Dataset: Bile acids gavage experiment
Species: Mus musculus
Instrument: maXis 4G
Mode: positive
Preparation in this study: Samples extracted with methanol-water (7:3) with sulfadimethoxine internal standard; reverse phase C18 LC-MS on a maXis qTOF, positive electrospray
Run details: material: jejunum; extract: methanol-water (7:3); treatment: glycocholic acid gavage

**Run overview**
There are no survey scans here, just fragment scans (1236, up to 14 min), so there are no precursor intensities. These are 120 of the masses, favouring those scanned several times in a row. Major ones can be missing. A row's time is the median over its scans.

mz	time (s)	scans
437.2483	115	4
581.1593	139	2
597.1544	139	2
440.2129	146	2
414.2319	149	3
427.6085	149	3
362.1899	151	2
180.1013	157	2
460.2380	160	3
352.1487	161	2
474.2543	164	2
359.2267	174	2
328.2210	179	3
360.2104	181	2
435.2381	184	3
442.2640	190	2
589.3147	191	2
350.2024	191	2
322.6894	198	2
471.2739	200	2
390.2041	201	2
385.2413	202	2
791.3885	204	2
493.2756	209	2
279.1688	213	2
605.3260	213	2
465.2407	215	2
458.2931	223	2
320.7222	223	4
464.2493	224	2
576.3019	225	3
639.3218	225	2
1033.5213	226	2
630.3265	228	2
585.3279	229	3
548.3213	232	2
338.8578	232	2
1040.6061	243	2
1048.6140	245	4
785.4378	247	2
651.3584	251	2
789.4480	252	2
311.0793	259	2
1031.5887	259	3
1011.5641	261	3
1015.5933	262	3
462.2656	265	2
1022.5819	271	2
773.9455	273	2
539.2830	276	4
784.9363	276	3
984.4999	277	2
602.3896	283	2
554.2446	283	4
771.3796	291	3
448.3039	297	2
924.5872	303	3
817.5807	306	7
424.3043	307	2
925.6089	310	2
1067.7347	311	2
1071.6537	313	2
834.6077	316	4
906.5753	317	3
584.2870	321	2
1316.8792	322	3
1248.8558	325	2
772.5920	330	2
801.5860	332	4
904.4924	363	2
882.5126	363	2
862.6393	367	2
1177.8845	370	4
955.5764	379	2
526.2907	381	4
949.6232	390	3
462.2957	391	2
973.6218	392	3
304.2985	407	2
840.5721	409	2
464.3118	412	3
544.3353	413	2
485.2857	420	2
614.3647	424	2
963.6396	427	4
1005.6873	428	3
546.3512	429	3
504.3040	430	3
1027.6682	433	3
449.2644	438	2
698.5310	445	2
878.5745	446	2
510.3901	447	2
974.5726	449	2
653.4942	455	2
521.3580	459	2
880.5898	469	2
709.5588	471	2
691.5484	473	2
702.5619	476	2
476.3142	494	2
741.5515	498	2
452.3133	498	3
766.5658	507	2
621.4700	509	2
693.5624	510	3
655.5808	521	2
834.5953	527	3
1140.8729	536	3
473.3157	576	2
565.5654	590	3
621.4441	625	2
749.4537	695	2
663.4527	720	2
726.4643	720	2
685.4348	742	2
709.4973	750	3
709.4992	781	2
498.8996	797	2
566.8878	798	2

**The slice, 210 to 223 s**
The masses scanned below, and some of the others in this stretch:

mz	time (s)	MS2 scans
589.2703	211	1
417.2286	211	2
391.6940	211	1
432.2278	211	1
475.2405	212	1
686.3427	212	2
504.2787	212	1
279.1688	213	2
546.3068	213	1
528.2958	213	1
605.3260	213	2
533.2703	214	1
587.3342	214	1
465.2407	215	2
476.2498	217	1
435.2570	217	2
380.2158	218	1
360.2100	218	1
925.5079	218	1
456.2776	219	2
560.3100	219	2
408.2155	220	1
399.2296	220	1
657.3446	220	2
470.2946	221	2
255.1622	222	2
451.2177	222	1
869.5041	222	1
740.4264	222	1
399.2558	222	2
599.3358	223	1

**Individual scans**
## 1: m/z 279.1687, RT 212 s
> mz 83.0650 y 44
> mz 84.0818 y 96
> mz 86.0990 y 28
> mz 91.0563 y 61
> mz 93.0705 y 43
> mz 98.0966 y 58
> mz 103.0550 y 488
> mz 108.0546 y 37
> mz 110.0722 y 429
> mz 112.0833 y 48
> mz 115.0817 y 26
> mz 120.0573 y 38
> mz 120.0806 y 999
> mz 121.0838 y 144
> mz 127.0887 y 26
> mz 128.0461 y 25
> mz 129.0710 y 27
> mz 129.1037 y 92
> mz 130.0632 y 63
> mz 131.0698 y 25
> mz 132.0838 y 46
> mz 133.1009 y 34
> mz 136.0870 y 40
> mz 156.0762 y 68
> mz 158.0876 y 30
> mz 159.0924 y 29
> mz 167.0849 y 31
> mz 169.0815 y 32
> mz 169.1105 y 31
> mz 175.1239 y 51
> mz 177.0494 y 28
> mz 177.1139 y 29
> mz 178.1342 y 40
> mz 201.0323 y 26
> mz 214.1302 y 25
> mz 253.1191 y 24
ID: Likely formula C15H22N2O3 ([M+H]+, ion C15H23N2O3+). (p = 0.97). Likely class: Carboxylic acids and derivatives.
Candidates for C15H22N2O3 [M+H]+, with the chance of each: 0.04 H-Phe-Leu-OH, CC(C)CC(NC(=O)C(N)Cc1ccccc1)C(=O)O; 0.03 2-[[(2S)-2-amino-3-phenylpropanoyl]amino]hexanoic acid, CCCCC(NC(=O)C(N)Cc1ccccc1)C(=O)O; 0.03 Phenylalanylisoleucine, CCC(C)C(NC(=O)C(N)Cc1ccccc1)C(=O)O; 0.90 none of these
Peak formulas, by exact mass: 84.0818 C5H10N+; 93.0705 C7H9+; 98.0966 C6H12N+; 103.0550 C8H7+; 120.0806 C8H10N+; 175.1239 C11H15N2+

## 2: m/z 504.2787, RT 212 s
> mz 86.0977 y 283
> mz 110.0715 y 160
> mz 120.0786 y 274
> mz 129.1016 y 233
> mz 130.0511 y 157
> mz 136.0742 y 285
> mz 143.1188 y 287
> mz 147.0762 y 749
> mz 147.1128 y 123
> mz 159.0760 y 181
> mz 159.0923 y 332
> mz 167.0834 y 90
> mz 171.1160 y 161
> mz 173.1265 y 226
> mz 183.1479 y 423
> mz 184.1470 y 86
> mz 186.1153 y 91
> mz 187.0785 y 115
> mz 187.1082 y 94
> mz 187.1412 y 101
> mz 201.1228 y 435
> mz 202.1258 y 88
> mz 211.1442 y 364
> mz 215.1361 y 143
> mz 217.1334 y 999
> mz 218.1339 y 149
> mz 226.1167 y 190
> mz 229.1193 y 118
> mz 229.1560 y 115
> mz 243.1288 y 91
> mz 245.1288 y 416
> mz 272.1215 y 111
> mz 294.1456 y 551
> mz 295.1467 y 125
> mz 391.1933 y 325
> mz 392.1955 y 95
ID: Best ion formula, uncertain: C25H38N5O6+. A better scan would help confirm this. (p = 0.68).
Peak formulas, by exact mass: 110.0715 C5H8N3+; 129.1016 C6H13N2O+; 136.0742 C6H8N4+•; 143.1188 C7H15N2O+; 147.0762 C5H11N2O3+; 147.1128 C6H15N2O2+; 159.0760 C6H11N2O3+; 159.0923 C10H11N2+; 171.1160 C13H15+; 187.1082 C8H15N2O3+; 201.1228 C9H17N2O3+; 211.1442 C11H19N2O2+; 217.1334 C13H17N2O+; 229.1193 C10H17N2O4+; 229.1560 C11H21N2O3+; 243.1288 C6H19N4O6+; 245.1288 C14H17N2O2+; 294.1456 C14H20N3O4+

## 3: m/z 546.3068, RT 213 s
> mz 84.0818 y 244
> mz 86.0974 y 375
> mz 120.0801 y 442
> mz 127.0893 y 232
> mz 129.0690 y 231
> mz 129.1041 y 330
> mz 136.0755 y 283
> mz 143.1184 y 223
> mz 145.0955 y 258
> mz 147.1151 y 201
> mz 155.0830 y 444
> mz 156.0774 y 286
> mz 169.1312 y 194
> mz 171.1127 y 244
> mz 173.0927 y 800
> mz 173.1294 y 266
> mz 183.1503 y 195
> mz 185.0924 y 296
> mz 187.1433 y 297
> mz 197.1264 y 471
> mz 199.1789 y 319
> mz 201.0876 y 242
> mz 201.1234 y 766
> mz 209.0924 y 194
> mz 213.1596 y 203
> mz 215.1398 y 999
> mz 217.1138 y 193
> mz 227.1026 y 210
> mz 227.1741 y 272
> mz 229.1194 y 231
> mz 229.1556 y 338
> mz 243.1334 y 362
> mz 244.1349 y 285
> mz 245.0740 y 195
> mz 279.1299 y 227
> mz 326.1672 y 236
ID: Best ion formula, uncertain: C30H44NO8+. The call may need more than this one scan. Much of the strong signal is not assigned to this ion.

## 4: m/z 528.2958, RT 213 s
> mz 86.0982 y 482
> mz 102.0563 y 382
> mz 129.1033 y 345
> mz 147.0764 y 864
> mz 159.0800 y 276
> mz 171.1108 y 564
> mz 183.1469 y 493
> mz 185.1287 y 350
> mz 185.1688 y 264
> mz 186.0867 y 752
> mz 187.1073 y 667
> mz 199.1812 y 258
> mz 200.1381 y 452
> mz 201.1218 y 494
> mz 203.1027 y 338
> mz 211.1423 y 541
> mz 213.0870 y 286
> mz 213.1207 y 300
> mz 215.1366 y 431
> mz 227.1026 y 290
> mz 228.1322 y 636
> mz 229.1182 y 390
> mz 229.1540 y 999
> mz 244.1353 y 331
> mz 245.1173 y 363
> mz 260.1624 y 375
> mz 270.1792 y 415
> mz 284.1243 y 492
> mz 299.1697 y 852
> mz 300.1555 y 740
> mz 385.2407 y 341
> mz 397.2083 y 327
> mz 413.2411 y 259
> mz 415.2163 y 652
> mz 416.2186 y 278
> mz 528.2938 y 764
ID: Low-mass fragments fit 147.0764 C5H11N2O3+.

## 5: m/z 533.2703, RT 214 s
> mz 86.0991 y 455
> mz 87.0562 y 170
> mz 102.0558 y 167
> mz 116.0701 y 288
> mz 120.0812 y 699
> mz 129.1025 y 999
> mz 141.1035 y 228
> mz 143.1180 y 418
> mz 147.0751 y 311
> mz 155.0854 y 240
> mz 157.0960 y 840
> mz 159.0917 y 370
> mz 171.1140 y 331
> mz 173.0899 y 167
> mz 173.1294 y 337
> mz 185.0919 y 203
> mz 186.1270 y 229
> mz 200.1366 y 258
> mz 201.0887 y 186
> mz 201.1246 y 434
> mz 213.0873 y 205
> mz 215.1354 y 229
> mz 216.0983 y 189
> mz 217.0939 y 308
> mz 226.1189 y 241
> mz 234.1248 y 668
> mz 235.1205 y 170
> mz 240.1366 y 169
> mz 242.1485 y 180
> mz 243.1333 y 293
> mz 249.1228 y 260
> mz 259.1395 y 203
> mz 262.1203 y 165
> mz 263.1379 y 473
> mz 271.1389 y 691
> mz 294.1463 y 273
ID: Likely formula C25H36N6O7 ([M+H]+, ion C25H37N6O7+). A better scan would help confirm this. (p = 0.75).
Candidates for C25H36N6O7 [M+H]+, with the chance of each: 0.44 CC(C)C(NC(=O)CN)C(=O)NC(CC(N)=O)C(=O)NC(Cc1ccccc1)C(=O)N1CCCC1C(=O)O; 0.56 none of these
Peak formulas, by exact mass: 87.0562 C3H7N2O+; 102.0558 C4H8NO2+; 116.0701 C5H10NO2+; 120.0812 C8H10N+; 129.1025 C6H13N2O+; 143.1180 C7H15N2O+; 155.0854 C12H11+; 159.0917 C10H11N2+; 173.1294 C8H17N2O2+; 185.0919 C8H13N2O3+; 186.1270 C13H16N+; 201.0887 C9H9N6+; 201.1246 C9H17N2O3+; 216.0983 C8H14N3O4+; 217.0939 C7H13N4O4+; 226.1189 C10H16N3O3+; 234.1248 C12H16N3O2+; 242.1485 C9H18N6O2+•; 243.1333 C11H19N2O4+; 249.1228 C13H17N2O3+; 259.1395 C10H19N4O4+; 271.1389 C11H19N4O4+

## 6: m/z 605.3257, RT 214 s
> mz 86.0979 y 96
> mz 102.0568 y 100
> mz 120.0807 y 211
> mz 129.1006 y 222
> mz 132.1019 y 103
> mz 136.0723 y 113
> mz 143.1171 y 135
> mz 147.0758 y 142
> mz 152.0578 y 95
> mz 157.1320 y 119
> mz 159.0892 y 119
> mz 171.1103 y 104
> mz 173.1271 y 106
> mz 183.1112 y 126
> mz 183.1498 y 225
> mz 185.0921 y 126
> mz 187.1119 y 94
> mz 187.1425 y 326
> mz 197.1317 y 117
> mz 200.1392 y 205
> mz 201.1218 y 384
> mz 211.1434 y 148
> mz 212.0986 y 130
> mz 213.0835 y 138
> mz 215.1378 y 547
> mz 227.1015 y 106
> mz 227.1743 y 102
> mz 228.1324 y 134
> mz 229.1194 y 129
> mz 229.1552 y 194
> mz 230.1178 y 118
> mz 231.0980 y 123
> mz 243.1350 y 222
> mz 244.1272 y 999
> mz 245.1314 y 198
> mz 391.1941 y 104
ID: Likely formula C29H44N6O8 ([M+H]+, ion C29H45N6O8+). (p = 0.88). Likely class: Polypeptides. A better scan would help confirm this.
Peak formulas, by exact mass: 120.0807 C8H10N+; 132.1019 C6H14NO2+; 136.0723 C3H10N3O3+; 143.1171 C7H15N2O+; 147.0758 C5H11N2O3+; 183.1112 C7H13N5O+•; 183.1498 C10H19N2O+; 185.0921 C8H13N2O3+; 187.1119 C13H15O+; 197.1317 C15H17+; 200.1392 C9H18N3O2+; 211.1434 C11H19N2O2+; 213.0835 C4H13N4O6+; 228.1324 C8H16N6O2+•; 229.1552 C11H21N2O3+; 230.1178 C14H16NO2+; 244.1272 C8H16N6O3+•; 391.1941 C14H27N6O7+

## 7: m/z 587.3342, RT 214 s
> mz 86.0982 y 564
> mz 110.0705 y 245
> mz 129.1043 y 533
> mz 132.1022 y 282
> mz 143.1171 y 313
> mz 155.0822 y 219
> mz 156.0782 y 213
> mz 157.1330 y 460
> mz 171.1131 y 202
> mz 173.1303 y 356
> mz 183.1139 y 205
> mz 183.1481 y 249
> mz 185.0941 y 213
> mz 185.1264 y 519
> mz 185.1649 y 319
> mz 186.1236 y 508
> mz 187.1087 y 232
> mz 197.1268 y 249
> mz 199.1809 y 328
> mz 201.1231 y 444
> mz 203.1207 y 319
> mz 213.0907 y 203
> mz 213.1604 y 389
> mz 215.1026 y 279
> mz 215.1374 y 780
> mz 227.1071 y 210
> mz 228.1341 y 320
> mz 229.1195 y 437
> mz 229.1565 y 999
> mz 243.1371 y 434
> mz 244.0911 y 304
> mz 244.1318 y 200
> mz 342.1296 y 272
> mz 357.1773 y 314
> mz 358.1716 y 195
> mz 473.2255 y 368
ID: Low-mass fragments fit 132.1022 C6H14NO2+, 110.0705 C5H8N3+. Often a marker: 110.0705 (histidine immonium); isomers are possible.

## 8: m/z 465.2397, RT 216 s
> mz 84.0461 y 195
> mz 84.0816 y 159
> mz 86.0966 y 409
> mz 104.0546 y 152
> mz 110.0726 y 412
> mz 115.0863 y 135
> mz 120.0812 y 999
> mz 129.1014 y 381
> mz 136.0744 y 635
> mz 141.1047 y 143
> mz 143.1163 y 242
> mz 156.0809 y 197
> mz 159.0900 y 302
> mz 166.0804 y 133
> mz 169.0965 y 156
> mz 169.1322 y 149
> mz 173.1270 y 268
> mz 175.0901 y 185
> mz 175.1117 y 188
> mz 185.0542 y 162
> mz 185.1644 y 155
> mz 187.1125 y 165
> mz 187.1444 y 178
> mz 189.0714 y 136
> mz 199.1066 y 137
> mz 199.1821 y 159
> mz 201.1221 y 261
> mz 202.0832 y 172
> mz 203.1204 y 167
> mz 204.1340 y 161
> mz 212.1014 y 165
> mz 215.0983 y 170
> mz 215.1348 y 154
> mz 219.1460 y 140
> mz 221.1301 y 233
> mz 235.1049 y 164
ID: Low-mass fragments fit 156.0809 C11H10N+, 120.0812 C8H10N+, 115.0863 C5H11N2O+, 86.0966 C5H12N+, 84.0816 C5H10N+. Often a marker: 120.0812 (phenylalanine immonium), 84.0816 (lysine or pipecolate immonium); isomers are possible.

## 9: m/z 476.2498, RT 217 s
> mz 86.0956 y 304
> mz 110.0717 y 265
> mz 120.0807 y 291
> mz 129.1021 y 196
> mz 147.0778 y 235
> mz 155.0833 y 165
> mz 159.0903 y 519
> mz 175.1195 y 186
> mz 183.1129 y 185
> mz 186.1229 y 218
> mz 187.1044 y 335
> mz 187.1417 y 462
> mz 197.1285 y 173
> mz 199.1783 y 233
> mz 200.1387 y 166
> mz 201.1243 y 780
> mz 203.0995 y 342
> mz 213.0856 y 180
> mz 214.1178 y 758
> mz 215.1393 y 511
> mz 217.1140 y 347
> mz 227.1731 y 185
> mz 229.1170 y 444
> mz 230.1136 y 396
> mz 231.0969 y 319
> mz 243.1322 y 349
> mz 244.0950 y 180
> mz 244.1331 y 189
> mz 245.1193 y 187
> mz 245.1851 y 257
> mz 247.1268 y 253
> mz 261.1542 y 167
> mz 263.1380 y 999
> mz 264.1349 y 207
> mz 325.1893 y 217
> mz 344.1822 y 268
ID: Low-mass fragments fit 120.0807 C8H10N+, 86.0956 C5H12N+. Often a marker: 120.0807 (phenylalanine immonium), 86.0956 (leucine or isoleucine immonium); isomers are possible.

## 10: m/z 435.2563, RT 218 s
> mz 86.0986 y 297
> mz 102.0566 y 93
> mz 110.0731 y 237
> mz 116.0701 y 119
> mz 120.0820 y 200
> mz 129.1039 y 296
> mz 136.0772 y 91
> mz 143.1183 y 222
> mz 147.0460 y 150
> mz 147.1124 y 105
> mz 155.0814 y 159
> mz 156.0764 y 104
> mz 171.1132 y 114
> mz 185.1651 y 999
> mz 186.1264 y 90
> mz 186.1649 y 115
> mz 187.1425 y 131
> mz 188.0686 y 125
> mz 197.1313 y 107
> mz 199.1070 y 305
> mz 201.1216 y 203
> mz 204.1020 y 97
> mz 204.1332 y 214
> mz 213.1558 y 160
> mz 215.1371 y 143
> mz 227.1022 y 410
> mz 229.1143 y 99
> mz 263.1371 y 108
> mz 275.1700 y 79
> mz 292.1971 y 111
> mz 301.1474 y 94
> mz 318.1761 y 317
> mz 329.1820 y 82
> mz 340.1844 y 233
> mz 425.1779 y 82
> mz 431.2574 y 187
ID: Low-mass fragments fit 156.0764 C6H10N3O2+, 147.1124 C6H15N2O2+, 143.1183 C7H15N2O+, 116.0701 C5H10NO2+.

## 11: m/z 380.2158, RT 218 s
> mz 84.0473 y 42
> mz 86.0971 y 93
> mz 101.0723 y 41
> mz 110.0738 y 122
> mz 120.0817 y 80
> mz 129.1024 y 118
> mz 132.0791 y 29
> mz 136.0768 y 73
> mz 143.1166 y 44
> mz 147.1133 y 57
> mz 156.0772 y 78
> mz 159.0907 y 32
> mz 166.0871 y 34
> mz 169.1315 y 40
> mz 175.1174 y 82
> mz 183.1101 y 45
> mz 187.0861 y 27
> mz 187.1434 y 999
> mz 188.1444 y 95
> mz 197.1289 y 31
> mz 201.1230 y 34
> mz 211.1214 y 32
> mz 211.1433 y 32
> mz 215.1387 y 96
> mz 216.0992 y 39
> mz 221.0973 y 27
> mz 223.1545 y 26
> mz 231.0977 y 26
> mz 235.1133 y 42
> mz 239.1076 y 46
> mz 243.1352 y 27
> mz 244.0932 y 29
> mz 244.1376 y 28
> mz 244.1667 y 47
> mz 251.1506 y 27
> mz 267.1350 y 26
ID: Best ion formula, uncertain: C19H30N3O5+. (p = 0.56).
Candidates for C19H29N3O5 [M+H]+, with the chance of each: 0.16 Thr-Ile-Phe, CCC(C)C(NC(=O)C(N)C(C)O)C(=O)NC(Cc1ccccc1)C(=O)O; 0.09 Thr-Leu-Phe, CC(C)CC(NC(=O)C(N)C(C)O)C(=O)NC(Cc1ccccc1)C(=O)O; 0.04 Leu-Thr-Phe, CC(C)CC(N)C(=O)NC(C(=O)NC(Cc1ccccc1)C(=O)O)C(C)O; 0.71 none of these
Peak formulas, by exact mass: 86.0971 C5H12N+; 120.0817 C8H10N+; 129.1024 C6H13N2O+; 147.1133 C6H15N2O2+; 156.0772 C6H10N3O2+; 187.1434 C9H19N2O2+; 215.1387 C10H19N2O3+; 239.1076 C16H15O2+; 244.1667 C11H22N3O3+

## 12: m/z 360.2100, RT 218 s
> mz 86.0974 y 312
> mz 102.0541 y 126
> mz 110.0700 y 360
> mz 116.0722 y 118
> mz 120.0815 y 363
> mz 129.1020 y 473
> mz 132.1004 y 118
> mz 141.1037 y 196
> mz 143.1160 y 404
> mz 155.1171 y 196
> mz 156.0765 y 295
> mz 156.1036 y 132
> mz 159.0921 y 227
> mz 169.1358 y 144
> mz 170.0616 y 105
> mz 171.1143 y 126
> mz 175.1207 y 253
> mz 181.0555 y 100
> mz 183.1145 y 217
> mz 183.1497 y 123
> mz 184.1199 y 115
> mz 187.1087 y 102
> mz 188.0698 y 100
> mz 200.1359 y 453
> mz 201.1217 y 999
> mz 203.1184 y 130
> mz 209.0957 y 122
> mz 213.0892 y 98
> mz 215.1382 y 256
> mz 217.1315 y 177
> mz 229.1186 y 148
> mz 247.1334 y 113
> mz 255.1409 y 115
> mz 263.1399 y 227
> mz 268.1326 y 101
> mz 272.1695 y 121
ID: Low-mass fragments fit 159.0921 C10H11N2+, 156.0765 C6H10N3O2+, 120.0815 C8H10N+, 102.0541 C4H8NO2+, 86.0974 C5H12N+. Often a marker: 159.0921 (tryptophan immonium), 120.0815 (phenylalanine immonium), 86.0974 (leucine or isoleucine immonium); isomers are possible.

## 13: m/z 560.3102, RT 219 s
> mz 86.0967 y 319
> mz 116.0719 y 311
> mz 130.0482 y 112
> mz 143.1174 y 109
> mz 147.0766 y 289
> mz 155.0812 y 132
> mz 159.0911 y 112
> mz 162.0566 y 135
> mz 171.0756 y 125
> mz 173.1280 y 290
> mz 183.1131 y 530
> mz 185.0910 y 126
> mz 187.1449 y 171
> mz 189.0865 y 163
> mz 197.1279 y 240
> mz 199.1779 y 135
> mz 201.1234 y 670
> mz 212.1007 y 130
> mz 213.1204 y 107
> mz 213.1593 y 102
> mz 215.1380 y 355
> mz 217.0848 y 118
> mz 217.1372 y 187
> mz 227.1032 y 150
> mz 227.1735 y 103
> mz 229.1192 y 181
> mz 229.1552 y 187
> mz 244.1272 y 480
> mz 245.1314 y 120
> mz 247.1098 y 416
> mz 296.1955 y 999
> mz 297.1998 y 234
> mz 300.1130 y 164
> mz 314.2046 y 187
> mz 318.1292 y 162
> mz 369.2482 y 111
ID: Low-mass fragments fit 159.0911 C10H11N2+, 147.0766 C5H11N2O3+, 86.0967 C5H12N+. Often a marker: 86.0967 (leucine or isoleucine immonium); isomers are possible.

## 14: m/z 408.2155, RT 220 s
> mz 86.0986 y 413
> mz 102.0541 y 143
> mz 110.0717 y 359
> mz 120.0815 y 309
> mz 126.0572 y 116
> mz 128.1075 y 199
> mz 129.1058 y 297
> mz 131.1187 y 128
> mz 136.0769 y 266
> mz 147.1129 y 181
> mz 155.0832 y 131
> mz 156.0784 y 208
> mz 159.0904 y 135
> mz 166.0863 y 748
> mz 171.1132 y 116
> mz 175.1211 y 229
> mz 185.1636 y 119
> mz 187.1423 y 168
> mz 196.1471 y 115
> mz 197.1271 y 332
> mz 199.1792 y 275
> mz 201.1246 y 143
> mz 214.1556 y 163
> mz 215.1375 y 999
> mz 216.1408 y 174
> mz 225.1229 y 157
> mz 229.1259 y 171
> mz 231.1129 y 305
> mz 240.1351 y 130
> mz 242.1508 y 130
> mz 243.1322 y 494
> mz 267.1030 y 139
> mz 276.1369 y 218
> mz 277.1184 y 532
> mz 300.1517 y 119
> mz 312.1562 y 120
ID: Low-mass fragments fit 147.1129 C6H15N2O2+, 131.1187 C6H15N2O+, 128.1075 C7H14NO+, 120.0815 C8H10N+, 102.0541 C4H8NO2+. Often a marker: 120.0815 (phenylalanine immonium); isomers are possible.

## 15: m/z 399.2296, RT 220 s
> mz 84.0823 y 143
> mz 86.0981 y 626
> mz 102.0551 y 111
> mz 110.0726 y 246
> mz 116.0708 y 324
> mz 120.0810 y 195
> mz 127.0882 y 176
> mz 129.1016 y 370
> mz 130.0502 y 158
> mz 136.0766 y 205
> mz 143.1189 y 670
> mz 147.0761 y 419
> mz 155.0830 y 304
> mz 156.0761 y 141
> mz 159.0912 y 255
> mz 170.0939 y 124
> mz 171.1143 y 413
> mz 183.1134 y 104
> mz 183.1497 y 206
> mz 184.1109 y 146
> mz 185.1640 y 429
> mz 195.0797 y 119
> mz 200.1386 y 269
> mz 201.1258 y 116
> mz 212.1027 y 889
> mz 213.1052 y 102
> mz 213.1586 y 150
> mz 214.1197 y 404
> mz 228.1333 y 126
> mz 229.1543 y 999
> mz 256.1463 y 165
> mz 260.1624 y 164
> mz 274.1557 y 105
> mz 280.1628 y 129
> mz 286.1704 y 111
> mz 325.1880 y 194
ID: Low-mass fragments fit 159.0912 C10H11N2+, 156.0761 C6H10N3O2+, 147.0761 C5H11N2O3+, 143.1189 C7H15N2O+, 136.0766 C8H10NO+, 130.0502 C5H8NO3+, 120.0810 C8H10N+, 116.0708 C5H10NO2+, 102.0551 C4H8NO2+. Often a marker: 159.0912 (tryptophan immonium), 136.0766 (tyrosine immonium), 120.0810 (phenylalanine immonium); isomers are possible.

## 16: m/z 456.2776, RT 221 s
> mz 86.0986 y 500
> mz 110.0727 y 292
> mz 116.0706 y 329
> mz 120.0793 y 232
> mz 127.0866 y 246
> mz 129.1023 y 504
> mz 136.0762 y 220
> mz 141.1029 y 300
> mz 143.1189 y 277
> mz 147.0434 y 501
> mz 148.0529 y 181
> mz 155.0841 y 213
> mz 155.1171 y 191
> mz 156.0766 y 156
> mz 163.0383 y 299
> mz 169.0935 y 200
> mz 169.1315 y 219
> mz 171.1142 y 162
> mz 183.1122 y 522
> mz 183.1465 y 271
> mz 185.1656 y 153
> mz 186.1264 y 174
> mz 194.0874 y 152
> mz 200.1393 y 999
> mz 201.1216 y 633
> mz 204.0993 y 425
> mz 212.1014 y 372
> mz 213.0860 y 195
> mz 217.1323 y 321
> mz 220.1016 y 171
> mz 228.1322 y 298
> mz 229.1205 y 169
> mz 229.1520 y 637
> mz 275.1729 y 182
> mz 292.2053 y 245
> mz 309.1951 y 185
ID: Best ion formula, uncertain: C21H38N5O6+. A better scan would help confirm this. (p = 0.56).
Peak formulas, by exact mass: 116.0706 C5H10NO2+; 127.0866 C6H11N2O+; 129.1023 C6H13N2O+; 136.0762 C8H10NO+; 141.1029 C7H13N2O+; 143.1189 C7H15N2O+; 147.0434 C9H7O2+; 148.0529 C9H8O2+•; 155.1171 C8H15N2O+; 156.0766 C6H10N3O2+; 163.0383 C9H7O3+; 183.1122 C9H15N2O2+; 185.1656 C10H21N2O+; 200.1393 C9H18N3O2+; 217.1323 C11H15N5+•; 229.1205 C13H15N3O+•

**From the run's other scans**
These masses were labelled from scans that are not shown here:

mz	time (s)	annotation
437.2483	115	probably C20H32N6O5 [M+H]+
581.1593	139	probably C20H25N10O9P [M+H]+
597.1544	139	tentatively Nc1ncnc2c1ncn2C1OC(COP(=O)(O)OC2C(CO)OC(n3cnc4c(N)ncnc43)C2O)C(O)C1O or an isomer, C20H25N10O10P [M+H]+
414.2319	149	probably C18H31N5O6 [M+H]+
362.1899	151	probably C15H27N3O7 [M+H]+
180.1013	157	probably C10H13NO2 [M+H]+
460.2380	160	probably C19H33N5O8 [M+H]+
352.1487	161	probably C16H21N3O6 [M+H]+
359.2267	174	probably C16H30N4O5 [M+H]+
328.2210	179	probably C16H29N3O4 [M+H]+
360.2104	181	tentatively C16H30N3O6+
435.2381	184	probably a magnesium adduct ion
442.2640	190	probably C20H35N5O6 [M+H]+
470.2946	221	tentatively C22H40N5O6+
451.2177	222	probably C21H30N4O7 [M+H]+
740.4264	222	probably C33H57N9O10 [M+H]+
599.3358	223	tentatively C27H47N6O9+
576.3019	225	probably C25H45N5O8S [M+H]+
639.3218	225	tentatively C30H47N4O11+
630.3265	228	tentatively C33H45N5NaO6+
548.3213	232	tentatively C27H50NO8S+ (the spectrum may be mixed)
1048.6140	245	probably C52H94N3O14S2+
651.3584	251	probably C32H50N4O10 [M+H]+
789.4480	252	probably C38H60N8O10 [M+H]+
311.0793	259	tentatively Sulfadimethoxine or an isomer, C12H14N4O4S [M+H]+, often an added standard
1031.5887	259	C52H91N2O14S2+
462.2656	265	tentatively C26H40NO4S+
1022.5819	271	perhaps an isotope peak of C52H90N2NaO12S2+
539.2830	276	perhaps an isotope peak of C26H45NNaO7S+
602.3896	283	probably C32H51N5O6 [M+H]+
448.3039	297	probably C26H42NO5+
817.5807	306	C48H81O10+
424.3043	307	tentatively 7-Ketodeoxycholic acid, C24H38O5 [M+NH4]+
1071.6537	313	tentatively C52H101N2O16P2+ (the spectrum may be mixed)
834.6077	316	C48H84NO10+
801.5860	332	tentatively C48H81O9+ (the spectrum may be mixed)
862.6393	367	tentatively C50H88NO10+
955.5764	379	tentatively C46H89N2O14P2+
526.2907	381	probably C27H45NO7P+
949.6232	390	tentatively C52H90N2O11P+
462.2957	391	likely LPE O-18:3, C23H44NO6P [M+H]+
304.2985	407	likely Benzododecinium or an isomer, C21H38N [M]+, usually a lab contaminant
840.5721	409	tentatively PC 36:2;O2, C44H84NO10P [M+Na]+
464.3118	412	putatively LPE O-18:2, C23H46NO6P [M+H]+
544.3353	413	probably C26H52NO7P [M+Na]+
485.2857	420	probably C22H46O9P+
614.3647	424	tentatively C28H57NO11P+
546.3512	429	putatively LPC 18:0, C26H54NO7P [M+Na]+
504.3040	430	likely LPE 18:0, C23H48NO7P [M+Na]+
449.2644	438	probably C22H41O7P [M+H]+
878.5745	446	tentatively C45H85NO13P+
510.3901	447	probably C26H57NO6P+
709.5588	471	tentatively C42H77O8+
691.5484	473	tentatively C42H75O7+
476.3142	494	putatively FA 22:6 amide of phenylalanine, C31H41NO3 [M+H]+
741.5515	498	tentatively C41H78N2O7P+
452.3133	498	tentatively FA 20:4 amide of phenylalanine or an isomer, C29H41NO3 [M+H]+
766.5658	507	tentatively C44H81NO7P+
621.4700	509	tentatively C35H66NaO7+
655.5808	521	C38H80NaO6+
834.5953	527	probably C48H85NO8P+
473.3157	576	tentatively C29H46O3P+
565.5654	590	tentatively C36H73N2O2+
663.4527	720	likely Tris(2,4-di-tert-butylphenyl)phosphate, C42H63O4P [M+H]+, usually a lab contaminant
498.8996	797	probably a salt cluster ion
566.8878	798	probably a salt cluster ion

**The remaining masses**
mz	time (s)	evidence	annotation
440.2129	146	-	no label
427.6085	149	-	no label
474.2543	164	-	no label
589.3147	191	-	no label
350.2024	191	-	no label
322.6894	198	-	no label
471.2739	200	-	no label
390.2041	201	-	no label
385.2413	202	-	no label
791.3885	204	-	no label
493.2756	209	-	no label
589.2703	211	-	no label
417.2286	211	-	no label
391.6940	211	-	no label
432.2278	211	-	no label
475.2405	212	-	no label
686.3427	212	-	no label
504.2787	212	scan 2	tentatively C25H38N5O6+
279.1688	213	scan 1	probably C15H22N2O3 [M+H]+
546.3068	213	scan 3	tentatively C30H44NO8+ (the spectrum may be mixed)
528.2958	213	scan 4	no label
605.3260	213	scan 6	probably C29H44N6O8 [M+H]+
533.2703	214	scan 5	probably C25H36N6O7 [M+H]+
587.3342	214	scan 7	no label
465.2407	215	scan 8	no label
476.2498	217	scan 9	no label
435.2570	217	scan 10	no label
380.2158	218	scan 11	tentatively C19H30N3O5+
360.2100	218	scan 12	no label
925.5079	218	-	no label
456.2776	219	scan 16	tentatively C21H38N5O6+
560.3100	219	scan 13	no label
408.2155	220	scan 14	no label
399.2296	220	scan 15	no label
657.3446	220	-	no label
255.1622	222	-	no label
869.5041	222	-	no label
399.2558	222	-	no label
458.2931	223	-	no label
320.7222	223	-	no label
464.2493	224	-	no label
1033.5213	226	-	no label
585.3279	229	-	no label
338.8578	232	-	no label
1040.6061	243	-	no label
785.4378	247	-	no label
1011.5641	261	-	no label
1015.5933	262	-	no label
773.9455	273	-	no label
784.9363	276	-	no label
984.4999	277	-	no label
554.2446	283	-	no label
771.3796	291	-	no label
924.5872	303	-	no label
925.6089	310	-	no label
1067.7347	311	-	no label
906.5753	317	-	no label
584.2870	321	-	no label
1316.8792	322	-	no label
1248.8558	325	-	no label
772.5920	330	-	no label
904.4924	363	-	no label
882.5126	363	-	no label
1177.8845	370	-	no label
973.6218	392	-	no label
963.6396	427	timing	probably [2M+H]+ of the molecule that gives 504.3040 (likely LPE 18:0)
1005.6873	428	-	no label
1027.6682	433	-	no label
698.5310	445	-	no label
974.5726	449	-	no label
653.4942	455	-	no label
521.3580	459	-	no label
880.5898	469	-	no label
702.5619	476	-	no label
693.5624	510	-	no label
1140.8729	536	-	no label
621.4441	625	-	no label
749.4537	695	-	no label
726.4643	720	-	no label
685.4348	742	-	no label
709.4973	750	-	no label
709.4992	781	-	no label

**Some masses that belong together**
- At 430 s, 2 masses probably come from one molecule, likely LPE 18:0 (C23H48NO7P): 504.3040 [M+Na]+ and 963.6396 [2M+H]+.